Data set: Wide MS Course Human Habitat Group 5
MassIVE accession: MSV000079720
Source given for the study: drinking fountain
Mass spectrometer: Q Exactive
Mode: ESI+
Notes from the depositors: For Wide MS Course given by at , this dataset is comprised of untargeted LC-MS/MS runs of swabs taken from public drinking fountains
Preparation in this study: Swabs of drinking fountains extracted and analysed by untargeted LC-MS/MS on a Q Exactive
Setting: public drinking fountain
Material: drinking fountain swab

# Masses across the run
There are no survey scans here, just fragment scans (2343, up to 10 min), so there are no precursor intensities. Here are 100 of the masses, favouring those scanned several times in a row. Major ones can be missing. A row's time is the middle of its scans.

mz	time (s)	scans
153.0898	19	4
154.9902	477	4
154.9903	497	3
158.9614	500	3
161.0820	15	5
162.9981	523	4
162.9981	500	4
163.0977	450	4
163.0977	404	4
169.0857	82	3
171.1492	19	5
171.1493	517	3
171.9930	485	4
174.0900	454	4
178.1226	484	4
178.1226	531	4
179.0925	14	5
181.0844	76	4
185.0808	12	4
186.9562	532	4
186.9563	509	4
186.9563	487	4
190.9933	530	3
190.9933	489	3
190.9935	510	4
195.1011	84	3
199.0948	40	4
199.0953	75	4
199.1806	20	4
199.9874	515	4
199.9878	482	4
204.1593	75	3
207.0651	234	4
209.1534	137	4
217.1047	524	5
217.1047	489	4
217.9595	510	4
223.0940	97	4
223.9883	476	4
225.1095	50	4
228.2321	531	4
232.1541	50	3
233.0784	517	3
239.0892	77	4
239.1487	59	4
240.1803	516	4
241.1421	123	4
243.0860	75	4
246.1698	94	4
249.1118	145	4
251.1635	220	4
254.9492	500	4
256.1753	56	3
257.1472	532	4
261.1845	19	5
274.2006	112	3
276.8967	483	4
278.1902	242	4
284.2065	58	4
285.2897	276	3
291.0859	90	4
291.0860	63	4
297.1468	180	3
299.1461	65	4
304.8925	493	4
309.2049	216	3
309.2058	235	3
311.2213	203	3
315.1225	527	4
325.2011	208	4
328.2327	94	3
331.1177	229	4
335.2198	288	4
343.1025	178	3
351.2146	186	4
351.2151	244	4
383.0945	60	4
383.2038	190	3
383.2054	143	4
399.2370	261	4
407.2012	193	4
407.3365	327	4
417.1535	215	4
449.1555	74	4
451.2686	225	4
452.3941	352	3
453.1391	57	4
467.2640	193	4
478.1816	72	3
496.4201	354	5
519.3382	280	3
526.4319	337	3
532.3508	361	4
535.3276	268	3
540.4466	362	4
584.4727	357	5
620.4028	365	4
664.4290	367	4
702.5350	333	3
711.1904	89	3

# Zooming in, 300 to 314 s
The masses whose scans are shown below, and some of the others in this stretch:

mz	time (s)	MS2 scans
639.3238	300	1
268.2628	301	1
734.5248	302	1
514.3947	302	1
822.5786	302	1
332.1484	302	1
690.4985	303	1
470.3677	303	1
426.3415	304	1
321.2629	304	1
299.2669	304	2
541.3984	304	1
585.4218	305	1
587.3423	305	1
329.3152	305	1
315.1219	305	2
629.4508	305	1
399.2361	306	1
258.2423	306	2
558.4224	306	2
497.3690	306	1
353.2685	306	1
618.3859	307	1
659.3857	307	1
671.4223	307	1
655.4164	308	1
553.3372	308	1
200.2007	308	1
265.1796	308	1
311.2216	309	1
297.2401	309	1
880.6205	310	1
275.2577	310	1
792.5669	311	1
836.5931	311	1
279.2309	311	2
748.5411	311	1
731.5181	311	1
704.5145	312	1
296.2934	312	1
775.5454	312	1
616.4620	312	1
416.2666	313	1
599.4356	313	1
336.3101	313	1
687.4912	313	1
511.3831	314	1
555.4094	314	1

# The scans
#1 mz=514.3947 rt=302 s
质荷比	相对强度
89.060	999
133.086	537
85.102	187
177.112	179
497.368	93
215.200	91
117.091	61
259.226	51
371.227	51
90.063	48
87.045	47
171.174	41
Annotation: [M+NH4]+ of C25H52O9; best candidate, uncertain: CCCCCCCCCOCCOCCOCCOCCOCCOCCOCCOCCO. Estimated probability 0.65. Likely class: Organooxygen compounds.
Possible structures for C25H52O9 [M+NH4]+ (probability): CCCCCCCCCOCCOCCOCCOCCOCCOCCOCCOCCO: 0.65; other: 0.35
Annotated peaks: 85.102 C6H13+; 87.045 C4H7O2+; 89.060 C4H9O2+; 117.091 C6H13O2+; 133.086 C6H13O3+; 171.174 C11H23O+; 177.112 C8H17O4+; 215.200 C13H27O2+; 259.226 C15H31O3+; 371.227 C16H35O9+; 497.368 C25H53O9+ (loss of NH3)

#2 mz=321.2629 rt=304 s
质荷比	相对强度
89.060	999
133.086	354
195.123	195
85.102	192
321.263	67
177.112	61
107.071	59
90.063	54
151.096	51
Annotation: Ion C17H37O5+, likely [M+H]+ of C17H36O5; structure open. Estimated probability 1.00. Likely class: Organooxygen compounds.
Possible structures for C17H36O5 [M+H]+ (probability): 2-[2-[2-(2-nonoxyethoxy)ethoxy]ethoxy]ethanol, CCCCCCCCCOCCOCCOCCOCCO: 0.49; 2-[2-[2-[2-(7-methyloctoxy)ethoxy]ethoxy]ethoxy]ethanol, CC(C)CCCCCCOCCOCCOCCOCCO: 0.04; 2-[2-[2-[2-(2-methyloctoxy)ethoxy]ethoxy]ethoxy]ethanol, CCCCCCC(C)COCCOCCOCCOCCO: 0.04; 2-[2-[2-[2-(3-methyloctoxy)ethoxy]ethoxy]ethoxy]ethanol, CCCCCC(C)CCOCCOCCOCCOCCO: 0.04; 2-[2-[2-[2-(6-methyloctoxy)ethoxy]ethoxy]ethoxy]ethanol, CCC(C)CCCCCOCCOCCOCCOCCO: 0.03; other: 0.36
Annotated peaks: 85.102 C6H13+; 107.071 C4H11O3+; 151.096 C6H15O4+; 195.123 C8H19O5+; 321.263 C17H37O5+ precursor

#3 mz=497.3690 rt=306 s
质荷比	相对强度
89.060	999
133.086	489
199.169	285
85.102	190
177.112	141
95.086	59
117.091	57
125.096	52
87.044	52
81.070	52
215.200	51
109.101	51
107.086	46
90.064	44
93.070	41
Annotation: Appears at about the same time as scan 1, and together they fit one molecule, C25H52O9, as [M+NH4]+ there and [M+H]+ here. So this ion is probably C25H53O9+.
Annotated peaks: 81.070 C6H9+; 85.102 C6H13+; 87.044 C4H7O2+; 89.060 C4H9O2+; 93.070 C7H9+; 95.086 C7H11+; 107.086 C8H11+; 109.101 C8H13+; 117.091 C6H13O2+; 125.096 C8H13O+; 133.086 C6H13O3+; 177.112 C8H17O4+; 199.169 C12H23O2+; 215.200 C13H27O2+

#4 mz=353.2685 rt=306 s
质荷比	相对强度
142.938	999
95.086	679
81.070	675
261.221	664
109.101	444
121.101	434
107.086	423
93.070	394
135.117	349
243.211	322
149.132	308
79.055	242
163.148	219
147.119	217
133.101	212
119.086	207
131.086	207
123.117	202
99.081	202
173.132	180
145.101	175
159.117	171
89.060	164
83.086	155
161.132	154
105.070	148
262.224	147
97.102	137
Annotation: Ion formula C21H37O4+; adduct and structure open. Estimated probability 1.00.
Annotated peaks: 79.055 C6H7+; 81.070 C6H9+; 83.086 C6H11+; 93.070 C7H9+; 95.086 C7H11+; 97.102 C7H13+; 99.081 C6H11O+; 105.070 C8H9+; 107.086 C8H11+; 109.101 C8H13+; 119.086 C9H11+; 121.101 C9H13+; 123.117 C9H15+; 131.086 C10H11+; 133.101 C10H13+; 135.117 C10H15+; 145.101 C11H13+; 149.132 C11H17+; 159.117 C12H15+; 161.132 C12H17+; 163.148 C12H19+; 173.132 C13H17+; 243.211 C18H27+; 261.221 C18H29O+ (loss of C3H8O3)

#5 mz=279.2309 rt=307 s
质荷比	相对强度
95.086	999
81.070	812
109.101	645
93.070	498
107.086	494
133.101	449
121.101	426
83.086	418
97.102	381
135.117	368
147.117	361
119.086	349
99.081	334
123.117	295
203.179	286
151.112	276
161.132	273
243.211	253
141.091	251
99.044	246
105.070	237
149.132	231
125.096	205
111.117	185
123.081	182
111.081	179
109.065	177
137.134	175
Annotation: Ion formula C18H31O2+; adduct and structure open. Estimated probability 1.00.
Annotated peaks: 81.070 C6H9+; 83.086 C6H11+; 93.070 C7H9+; 95.086 C7H11+; 97.102 C7H13+; 99.044 C5H7O2+; 99.081 C6H11O+; 105.070 C8H9+; 107.086 C8H11+; 109.065 C7H9O+; 109.101 C8H13+; 111.081 C7H11O+; 111.117 C8H15+; 119.086 C9H11+; 121.101 C9H13+; 123.117 C9H15+; 125.096 C8H13O+; 133.101 C10H13+; 135.117 C10H15+; 141.091 C8H13O2+; 147.117 C11H15+; 149.132 C11H17+; 151.112 C10H15O+; 161.132 C12H17+; 203.179 C15H23+ (loss of C3H8O2); 243.211 C18H27+ (loss of 2 H2O)

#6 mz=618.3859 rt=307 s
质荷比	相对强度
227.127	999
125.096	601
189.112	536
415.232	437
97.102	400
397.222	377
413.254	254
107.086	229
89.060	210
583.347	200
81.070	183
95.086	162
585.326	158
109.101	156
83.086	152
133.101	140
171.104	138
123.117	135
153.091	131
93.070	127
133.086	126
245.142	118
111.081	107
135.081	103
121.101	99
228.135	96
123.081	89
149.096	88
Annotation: Tentative composition C31H56NO11+.
Annotated peaks: 81.070 C6H9+; 83.086 C6H11+; 89.060 C4H9O2+; 93.070 C7H9+; 95.086 C7H11+; 97.102 C7H13+; 107.086 C8H11+; 109.101 C8H13+; 111.081 C7H11O+; 121.101 C9H13+; 123.117 C9H15+; 125.096 C8H13O+; 133.086 C6H13O3+; 133.101 C10H13+; 135.081 C9H11O+; 149.096 C10H13O+; 153.091 C9H13O2+; 171.104 C12H13N+•; 189.112 C9H17O4+; 227.127 C12H19O4+; 245.142 C15H19NO2+•; 397.222 C21H33O7+; 413.254 C22H37O7+; 415.232 C21H35O8+; 583.347 C31H51O10+ (loss of H2O + NH3)

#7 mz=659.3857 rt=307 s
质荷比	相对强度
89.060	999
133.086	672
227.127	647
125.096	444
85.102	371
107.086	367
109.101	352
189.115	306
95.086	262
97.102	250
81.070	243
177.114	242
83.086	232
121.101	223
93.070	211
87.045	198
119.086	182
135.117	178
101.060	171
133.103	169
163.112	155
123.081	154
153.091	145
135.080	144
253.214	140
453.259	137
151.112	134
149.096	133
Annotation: Tentative composition C32H51N8O7+. The call may need more than this one scan. Estimated probability 0.70.
Possible structures for C32H50N8O7 [M+H]+ (probability): CC(C)CC(NC(=O)C(Cc1cnc[nH]1)NC(=O)C(N)C(C)C)C(=O)N1CCCC1C(=O)N1CCCC1C(=O)N1CCCC1C(=O)O: 0.21; CCC(C)C(NC(=O)C(Cc1cnc[nH]1)NC(=O)C(N)C(C)C)C(=O)N1CCCC1C(=O)N1CCCC1C(=O)N1CCCC1C(=O)O (in silico): 0.03; other: 0.76
Annotated peaks: 81.070 C6H9+; 83.086 C6H11+; 85.102 C6H13+; 87.045 C4H7O2+; 93.070 C7H9+; 95.086 C7H11+; 97.102 C7H13+; 101.060 C5H9O2+; 107.086 C8H11+; 109.101 C8H13+; 119.086 C9H11+; 121.101 C9H13+; 125.096 C8H13O+; 135.080 C9H11O+; 135.117 C10H15+; 149.096 C10H13O+; 151.112 C10H15O+; 153.091 C9H13O2+; 163.112 C11H15O+; 189.115 C12H15NO+•; 227.127 C12H19O4+; 253.214 C12H25N6+

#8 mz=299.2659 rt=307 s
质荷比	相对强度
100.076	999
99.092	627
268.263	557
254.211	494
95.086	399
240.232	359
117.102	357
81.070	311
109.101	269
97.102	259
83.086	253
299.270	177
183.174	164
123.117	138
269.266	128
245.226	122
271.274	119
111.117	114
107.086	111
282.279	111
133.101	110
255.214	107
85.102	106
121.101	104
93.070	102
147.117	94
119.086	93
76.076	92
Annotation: Fragments with one fitting formula: 99.092 C5H11N2+, 97.102 C7H13+, 95.086 C7H11+, 93.070 C7H9+, 85.102 C6H13+, 83.086 C6H11+, 81.070 C6H9+, 76.076 C3H10NO+.

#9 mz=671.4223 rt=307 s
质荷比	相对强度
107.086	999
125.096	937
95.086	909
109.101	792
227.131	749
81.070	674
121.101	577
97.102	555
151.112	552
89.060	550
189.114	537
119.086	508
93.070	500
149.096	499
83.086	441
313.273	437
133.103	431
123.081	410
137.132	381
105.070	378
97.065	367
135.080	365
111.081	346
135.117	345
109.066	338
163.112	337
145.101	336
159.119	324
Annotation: Fragments with one fitting formula: 163.112 C11H15O+, 151.112 C10H15O+, 149.096 C10H13O+, 145.101 C11H13+, 137.132 C10H17+, 135.117 C10H15+, 135.080 C9H11O+, 125.096 C8H13O+, 121.101 C9H13+, 119.086 C9H11+, 111.081 C7H11O+, 109.101 C8H13+, 107.086 C8H11+, 105.070 C8H9+, 97.102 C7H13+, 97.065 C6H9O+, 95.086 C7H11+, 93.070 C7H9+, 89.060 C4H9O2+, 83.086 C6H11+, 81.070 C6H9+. Candidate ion formulas, none certain: C33H59N4O10+, score 0.12.

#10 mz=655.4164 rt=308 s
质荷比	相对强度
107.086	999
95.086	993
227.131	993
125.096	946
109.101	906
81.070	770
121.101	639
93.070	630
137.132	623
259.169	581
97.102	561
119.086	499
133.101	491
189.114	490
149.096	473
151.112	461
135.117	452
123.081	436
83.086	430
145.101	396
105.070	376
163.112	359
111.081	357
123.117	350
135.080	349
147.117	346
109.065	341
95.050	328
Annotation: Fragments with one fitting formula: 163.112 C11H15O+, 151.112 C10H15O+, 149.096 C10H13O+, 147.117 C11H15+, 145.101 C11H13+, 137.132 C10H17+, 135.117 C10H15+, 135.080 C9H11O+, 133.101 C10H13+, 125.096 C8H13O+, 123.117 C9H15+, 121.101 C9H13+, 119.086 C9H11+, 111.081 C7H11O+, 109.101 C8H13+, 109.065 C7H9O+, 107.086 C8H11+, 105.070 C8H9+, 97.102 C7H13+, 95.086 C7H11+, 95.050 C6H7O+, 93.070 C7H9+, 83.086 C6H11+, 81.070 C6H9+. Candidate ion formulas, none certain: C34H59N2O10+, score 0.31.

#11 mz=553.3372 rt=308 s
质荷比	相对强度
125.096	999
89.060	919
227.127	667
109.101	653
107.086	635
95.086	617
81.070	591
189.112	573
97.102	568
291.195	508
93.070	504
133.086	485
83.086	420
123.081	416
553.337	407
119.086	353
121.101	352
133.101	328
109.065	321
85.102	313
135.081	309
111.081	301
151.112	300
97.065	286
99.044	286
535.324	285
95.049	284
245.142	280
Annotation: Tentative composition C30H49O9+. Estimated probability 0.63.
Annotated peaks: 81.070 C6H9+; 83.086 C6H11+; 85.102 C6H13+; 89.060 C4H9O2+; 93.070 C7H9+; 95.049 C6H7O+; 95.086 C7H11+; 97.065 C6H9O+; 97.102 C7H13+; 99.044 C5H7O2+; 107.086 C8H11+; 109.065 C7H9O+; 109.101 C8H13+; 111.081 C7H11O+; 119.086 C9H11+; 121.101 C9H13+; 125.096 C8H13O+; 133.086 C6H13O3+; 133.101 C10H13+; 135.081 C9H11O+; 151.112 C10H15O+; 189.112 C9H17O4+; 227.127 C12H19O4+; 291.195 C18H27O3+; 553.337 C30H49O9+ precursor

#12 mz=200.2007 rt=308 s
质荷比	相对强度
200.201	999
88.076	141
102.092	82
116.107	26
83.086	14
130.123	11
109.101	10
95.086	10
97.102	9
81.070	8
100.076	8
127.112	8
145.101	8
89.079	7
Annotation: Ion C12H26NO+, likely [M+H]+ of C12H25NO; structure open. Estimated probability 0.95.
Annotated peaks: 81.070 C6H9+; 83.086 C6H11+; 88.076 C4H10NO+; 95.086 C7H11+; 97.102 C7H13+; 100.076 C5H10NO+; 102.092 C5H12NO+ (loss of C7H14); 109.101 C8H13+; 116.107 C6H14NO+ (loss of C6H12); 127.112 C8H15O+ (loss of C4H11N); 130.123 C7H16NO+ (loss of C5H10); 200.201 C12H26NO+ precursor

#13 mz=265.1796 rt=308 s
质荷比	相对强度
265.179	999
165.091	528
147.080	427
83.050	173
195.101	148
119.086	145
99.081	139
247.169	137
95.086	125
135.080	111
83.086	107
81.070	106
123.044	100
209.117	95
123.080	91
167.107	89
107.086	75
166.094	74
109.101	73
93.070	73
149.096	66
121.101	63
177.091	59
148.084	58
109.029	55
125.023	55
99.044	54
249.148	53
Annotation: Ion formula C16H25O3+; adduct and structure open. Estimated probability 1.00.
Annotated peaks: 81.070 C6H9+; 83.050 C5H7O+; 83.086 C6H11+; 93.070 C7H9+; 95.086 C7H11+; 99.044 C5H7O2+; 99.081 C6H11O+; 107.086 C8H11+; 109.029 C6H5O2+; 109.101 C8H13+; 119.086 C9H11+; 121.101 C9H13+; 123.044 C7H7O2+; 125.023 C6H5O3+; 135.080 C9H11O+; 147.080 C10H11O+; 149.096 C10H13O+; 165.091 C10H13O2+; 167.107 C10H15O2+ (loss of C6H10O); 177.091 C11H13O2+ (loss of C5H12O); 195.101 C11H15O3+ (loss of C5H10); 209.117 C12H17O3+ (loss of C4H8); 247.169 C16H23O2+ (loss of H2O); 249.148 C15H21O3+ (loss of CH4); 265.179 C16H25O3+ precursor

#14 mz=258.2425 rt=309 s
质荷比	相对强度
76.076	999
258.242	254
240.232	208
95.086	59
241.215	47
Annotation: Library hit: Lauric isopropanolamide; C15H31NO2; [M+H]+; CCCCCCCCCCCC(=O)NCC(C)O. Chain isomers are possible.
Annotated peaks: 76.076 C3H10NO+; 95.086 C7H11+; 240.232 C15H30NO+ (loss of H2O); 241.215 C15H29O2+ (loss of NH3); 258.242 C15H32NO2+ precursor

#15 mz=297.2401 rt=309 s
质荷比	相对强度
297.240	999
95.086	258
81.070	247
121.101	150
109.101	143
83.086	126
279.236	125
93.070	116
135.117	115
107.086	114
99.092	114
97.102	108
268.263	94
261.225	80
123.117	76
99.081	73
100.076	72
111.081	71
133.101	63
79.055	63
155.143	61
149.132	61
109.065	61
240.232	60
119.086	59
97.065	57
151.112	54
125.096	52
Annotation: [M+Na]+ of C16H34O3; probably 2-(2-dodecoxyethoxy)ethanol, CCCCCCCCCCCCOCCOCCO or a near isomer. Another ion of the same compound would help confirm this. Estimated probability 0.70.
Annotated peaks: 79.055 C6H7+; 81.070 C6H9+; 83.086 C6H11+; 93.070 C7H9+; 95.086 C7H11+; 97.065 C6H9O+; 97.102 C7H13+; 99.081 C6H11O+; 107.086 C8H11+; 109.101 C8H13+; 111.081 C7H11O+; 121.101 C9H13+; 123.117 C9H15+; 125.096 C8H13O+; 135.117 C10H15+; 149.132 C11H17+; 155.143 C10H19O+; 297.240 C16H34NaO3+ precursor

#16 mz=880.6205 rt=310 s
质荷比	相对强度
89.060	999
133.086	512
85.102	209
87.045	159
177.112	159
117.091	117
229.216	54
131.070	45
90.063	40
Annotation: Ion C42H90NO17+, likely [M+NH4]+ of C42H86O17; structure open. Estimated probability 0.95.
Annotated peaks: 85.102 C6H13+; 87.045 C4H7O2+; 89.060 C4H9O2+; 117.091 C6H13O2+; 131.070 C6H11O3+; 133.086 C6H13O3+; 177.112 C8H17O4+; 229.216 C14H29O2+

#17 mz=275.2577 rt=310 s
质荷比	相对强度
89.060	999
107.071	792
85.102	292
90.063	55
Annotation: Appears at about the same time as scan 15, and together they fit one molecule, C16H34O3, as [M+Na]+ there and [M+H]+ here. [M+H]+ of C16H34O3; probably 2-(2-dodecoxyethoxy)ethanol, CCCCCCCCCCCCOCCOCCO or a near isomer. Estimated probability 0.74.
Annotated peaks: 85.102 C6H13+; 107.071 C4H11O3+

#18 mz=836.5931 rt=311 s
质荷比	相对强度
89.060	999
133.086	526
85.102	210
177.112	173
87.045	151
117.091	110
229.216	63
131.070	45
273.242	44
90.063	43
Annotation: Ion C40H86NO16+, likely [M+NH4]+ of C40H82O16; structure open. Estimated probability 0.99.
Possible structures for C40H82O16 [M+NH4]+ (probability): CCCCCCCCCCOCCOCCOCCOCCOCCOCCOCCOCCOCCOCCOCCOCCOCCOCCOCCO: 0.43; other: 0.57
Annotated peaks: 85.102 C6H13+; 87.045 C4H7O2+; 89.060 C4H9O2+; 117.091 C6H13O2+; 131.070 C6H11O3+; 133.086 C6H13O3+; 177.112 C8H17O4+; 229.216 C14H29O2+; 273.242 C16H33O3+

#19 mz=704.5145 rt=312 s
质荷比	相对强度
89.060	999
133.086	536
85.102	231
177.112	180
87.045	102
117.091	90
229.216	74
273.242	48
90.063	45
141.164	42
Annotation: Tentatively CCCCCCCCCCOCCOCCOCCOCCOCCOCCOCCOCCOCCOCCOCCOCCO or a related isomer (C34H70O13, [M+NH4]+). Estimated probability 0.54.
Annotated peaks: 85.102 C6H13+; 87.045 C4H7O2+; 89.060 C4H9O2+; 117.091 C6H13O2+; 133.086 C6H13O3+; 141.164 C10H21+; 177.112 C8H17O4+; 229.216 C14H29O2+; 273.242 C16H33O3+

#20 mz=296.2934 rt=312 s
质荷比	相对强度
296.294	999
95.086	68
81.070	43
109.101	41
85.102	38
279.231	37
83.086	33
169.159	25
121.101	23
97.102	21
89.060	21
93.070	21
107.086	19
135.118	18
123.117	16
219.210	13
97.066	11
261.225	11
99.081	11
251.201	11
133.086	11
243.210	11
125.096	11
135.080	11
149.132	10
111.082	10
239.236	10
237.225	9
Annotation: Fragments with one fitting formula: 169.159 C11H21O+, 125.096 C8H13O+, 123.117 C9H15+, 109.101 C8H13+, 99.081 C6H11O+, 97.102 C7H13+, 95.086 C7H11+, 93.070 C7H9+, 89.060 C4H9O2+, 85.102 C6H13+, 83.086 C6H11+, 81.070 C6H9+.

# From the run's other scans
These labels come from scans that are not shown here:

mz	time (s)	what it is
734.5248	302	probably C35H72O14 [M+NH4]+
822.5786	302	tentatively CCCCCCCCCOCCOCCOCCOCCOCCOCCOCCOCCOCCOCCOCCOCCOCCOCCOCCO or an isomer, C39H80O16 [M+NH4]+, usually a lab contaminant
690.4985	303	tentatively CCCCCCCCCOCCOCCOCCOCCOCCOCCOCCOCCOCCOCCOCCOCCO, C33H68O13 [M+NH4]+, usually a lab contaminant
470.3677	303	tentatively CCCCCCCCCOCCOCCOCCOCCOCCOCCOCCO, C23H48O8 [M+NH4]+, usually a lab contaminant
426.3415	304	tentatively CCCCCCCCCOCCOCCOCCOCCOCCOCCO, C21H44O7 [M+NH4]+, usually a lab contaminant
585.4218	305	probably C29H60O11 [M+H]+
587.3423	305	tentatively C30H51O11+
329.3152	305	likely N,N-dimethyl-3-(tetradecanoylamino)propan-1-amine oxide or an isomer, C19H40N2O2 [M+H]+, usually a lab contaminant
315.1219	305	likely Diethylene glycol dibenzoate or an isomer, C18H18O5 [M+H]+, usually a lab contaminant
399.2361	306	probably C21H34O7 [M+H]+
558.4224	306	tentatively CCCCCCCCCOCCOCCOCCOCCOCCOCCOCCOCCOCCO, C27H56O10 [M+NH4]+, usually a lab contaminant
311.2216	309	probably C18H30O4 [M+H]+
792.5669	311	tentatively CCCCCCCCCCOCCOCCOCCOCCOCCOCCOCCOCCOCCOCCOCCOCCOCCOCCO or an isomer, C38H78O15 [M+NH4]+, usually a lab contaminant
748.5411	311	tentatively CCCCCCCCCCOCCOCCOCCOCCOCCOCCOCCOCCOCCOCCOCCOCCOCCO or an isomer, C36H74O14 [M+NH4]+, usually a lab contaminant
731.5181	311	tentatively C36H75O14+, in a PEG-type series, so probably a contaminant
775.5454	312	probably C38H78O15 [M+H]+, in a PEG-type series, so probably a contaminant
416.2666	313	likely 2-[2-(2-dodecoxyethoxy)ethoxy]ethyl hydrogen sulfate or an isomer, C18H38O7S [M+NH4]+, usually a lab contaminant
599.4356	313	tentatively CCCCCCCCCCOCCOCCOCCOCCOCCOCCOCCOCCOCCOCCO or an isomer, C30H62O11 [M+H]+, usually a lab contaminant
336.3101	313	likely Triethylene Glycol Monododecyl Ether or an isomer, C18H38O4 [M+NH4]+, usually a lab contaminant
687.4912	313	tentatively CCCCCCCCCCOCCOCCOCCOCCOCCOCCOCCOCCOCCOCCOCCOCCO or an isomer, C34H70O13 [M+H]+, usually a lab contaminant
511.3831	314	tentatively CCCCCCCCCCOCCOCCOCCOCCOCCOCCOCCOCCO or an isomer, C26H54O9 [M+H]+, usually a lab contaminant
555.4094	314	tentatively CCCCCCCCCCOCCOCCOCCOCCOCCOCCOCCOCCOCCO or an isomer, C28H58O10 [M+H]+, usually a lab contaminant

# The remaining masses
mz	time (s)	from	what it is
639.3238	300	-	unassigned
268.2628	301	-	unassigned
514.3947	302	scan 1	tentatively CCCCCCCCCOCCOCCOCCOCCOCCOCCOCCOCCO, C25H52O9 [M+NH4]+, usually a lab contaminant
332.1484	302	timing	probably [M+NH4]+ of the molecule that gives 315.1219 (likely Diethylene glycol dibenzoate or an isomer), usually a lab contaminant
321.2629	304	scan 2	probably C17H36O5 [M+H]+, in a PEG-type series, so probably a contaminant
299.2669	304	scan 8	unassigned
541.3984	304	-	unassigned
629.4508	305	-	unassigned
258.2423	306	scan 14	putatively Lauric isopropanolamide or an isomer, C15H31NO2 [M+H]+
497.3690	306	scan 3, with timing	probably [M+H]+ of the molecule that gives 514.3947 (tentatively CCCCCCCCCOCCOCCOCCOCCOCCOCCOCCOCCO), usually a lab contaminant
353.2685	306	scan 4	C21H37O4+
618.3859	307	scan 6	tentatively C31H56NO11+
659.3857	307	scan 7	tentatively C32H51N8O7+
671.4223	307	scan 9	unassigned
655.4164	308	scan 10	unassigned
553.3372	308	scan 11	tentatively C30H49O9+
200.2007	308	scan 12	probably C12H25NO [M+H]+
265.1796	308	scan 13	C16H25O3+
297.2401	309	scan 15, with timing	probably [M+Na]+ of the molecule that gives 275.2577 (likely 2-(2-dodecoxyethoxy)ethanol or an isomer), usually a lab contaminant
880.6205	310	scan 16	probably C42H86O17 [M+NH4]+, in a PEG-type series, so probably a contaminant
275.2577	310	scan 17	likely 2-(2-dodecoxyethoxy)ethanol or an isomer, C16H34O3 [M+H]+, usually a lab contaminant
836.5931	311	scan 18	probably C40H82O16 [M+NH4]+, in a PEG-type series, so probably a contaminant
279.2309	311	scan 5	C18H31O2+
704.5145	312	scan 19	tentatively CCCCCCCCCCOCCOCCOCCOCCOCCOCCOCCOCCOCCOCCOCCOCCO or an isomer, C34H70O13 [M+NH4]+, usually a lab contaminant
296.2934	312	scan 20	unassigned
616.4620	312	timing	probably [M+NH4]+ of the molecule that gives 599.4356 (tentatively CCCCCCCCCCOCCOCCOCCOCCOCCOCCOCCOCCOCCOCCO or an isomer), usually a lab contaminant

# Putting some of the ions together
- At 302 s, 2 masses probably come from one molecule, tentatively CCCCCCCCCOCCOCCOCCOCCOCCOCCOCCOCCO (C25H52O9), usually a lab contaminant: 514.3947 [M+NH4]+ and 497.3690 [M+H]+.
- At 305 s, 2 masses probably come from one molecule, likely Diethylene glycol dibenzoate or an isomer (C18H18O5), usually a lab contaminant: 315.1219 [M+H]+ and 332.1484 [M+NH4]+.
- At 310 s, 2 masses probably come from one molecule, likely 2-(2-dodecoxyethoxy)ethanol or an isomer (C16H34O3), usually a lab contaminant: 275.2577 [M+H]+ and 297.2401 [M+Na]+.
- At 313 s, 2 masses probably come from one molecule, tentatively CCCCCCCCCCOCCOCCOCCOCCOCCOCCOCCOCCOCCOCCO or an isomer (C30H62O11), usually a lab contaminant: 599.4356 [M+H]+ and 616.4620 [M+NH4]+.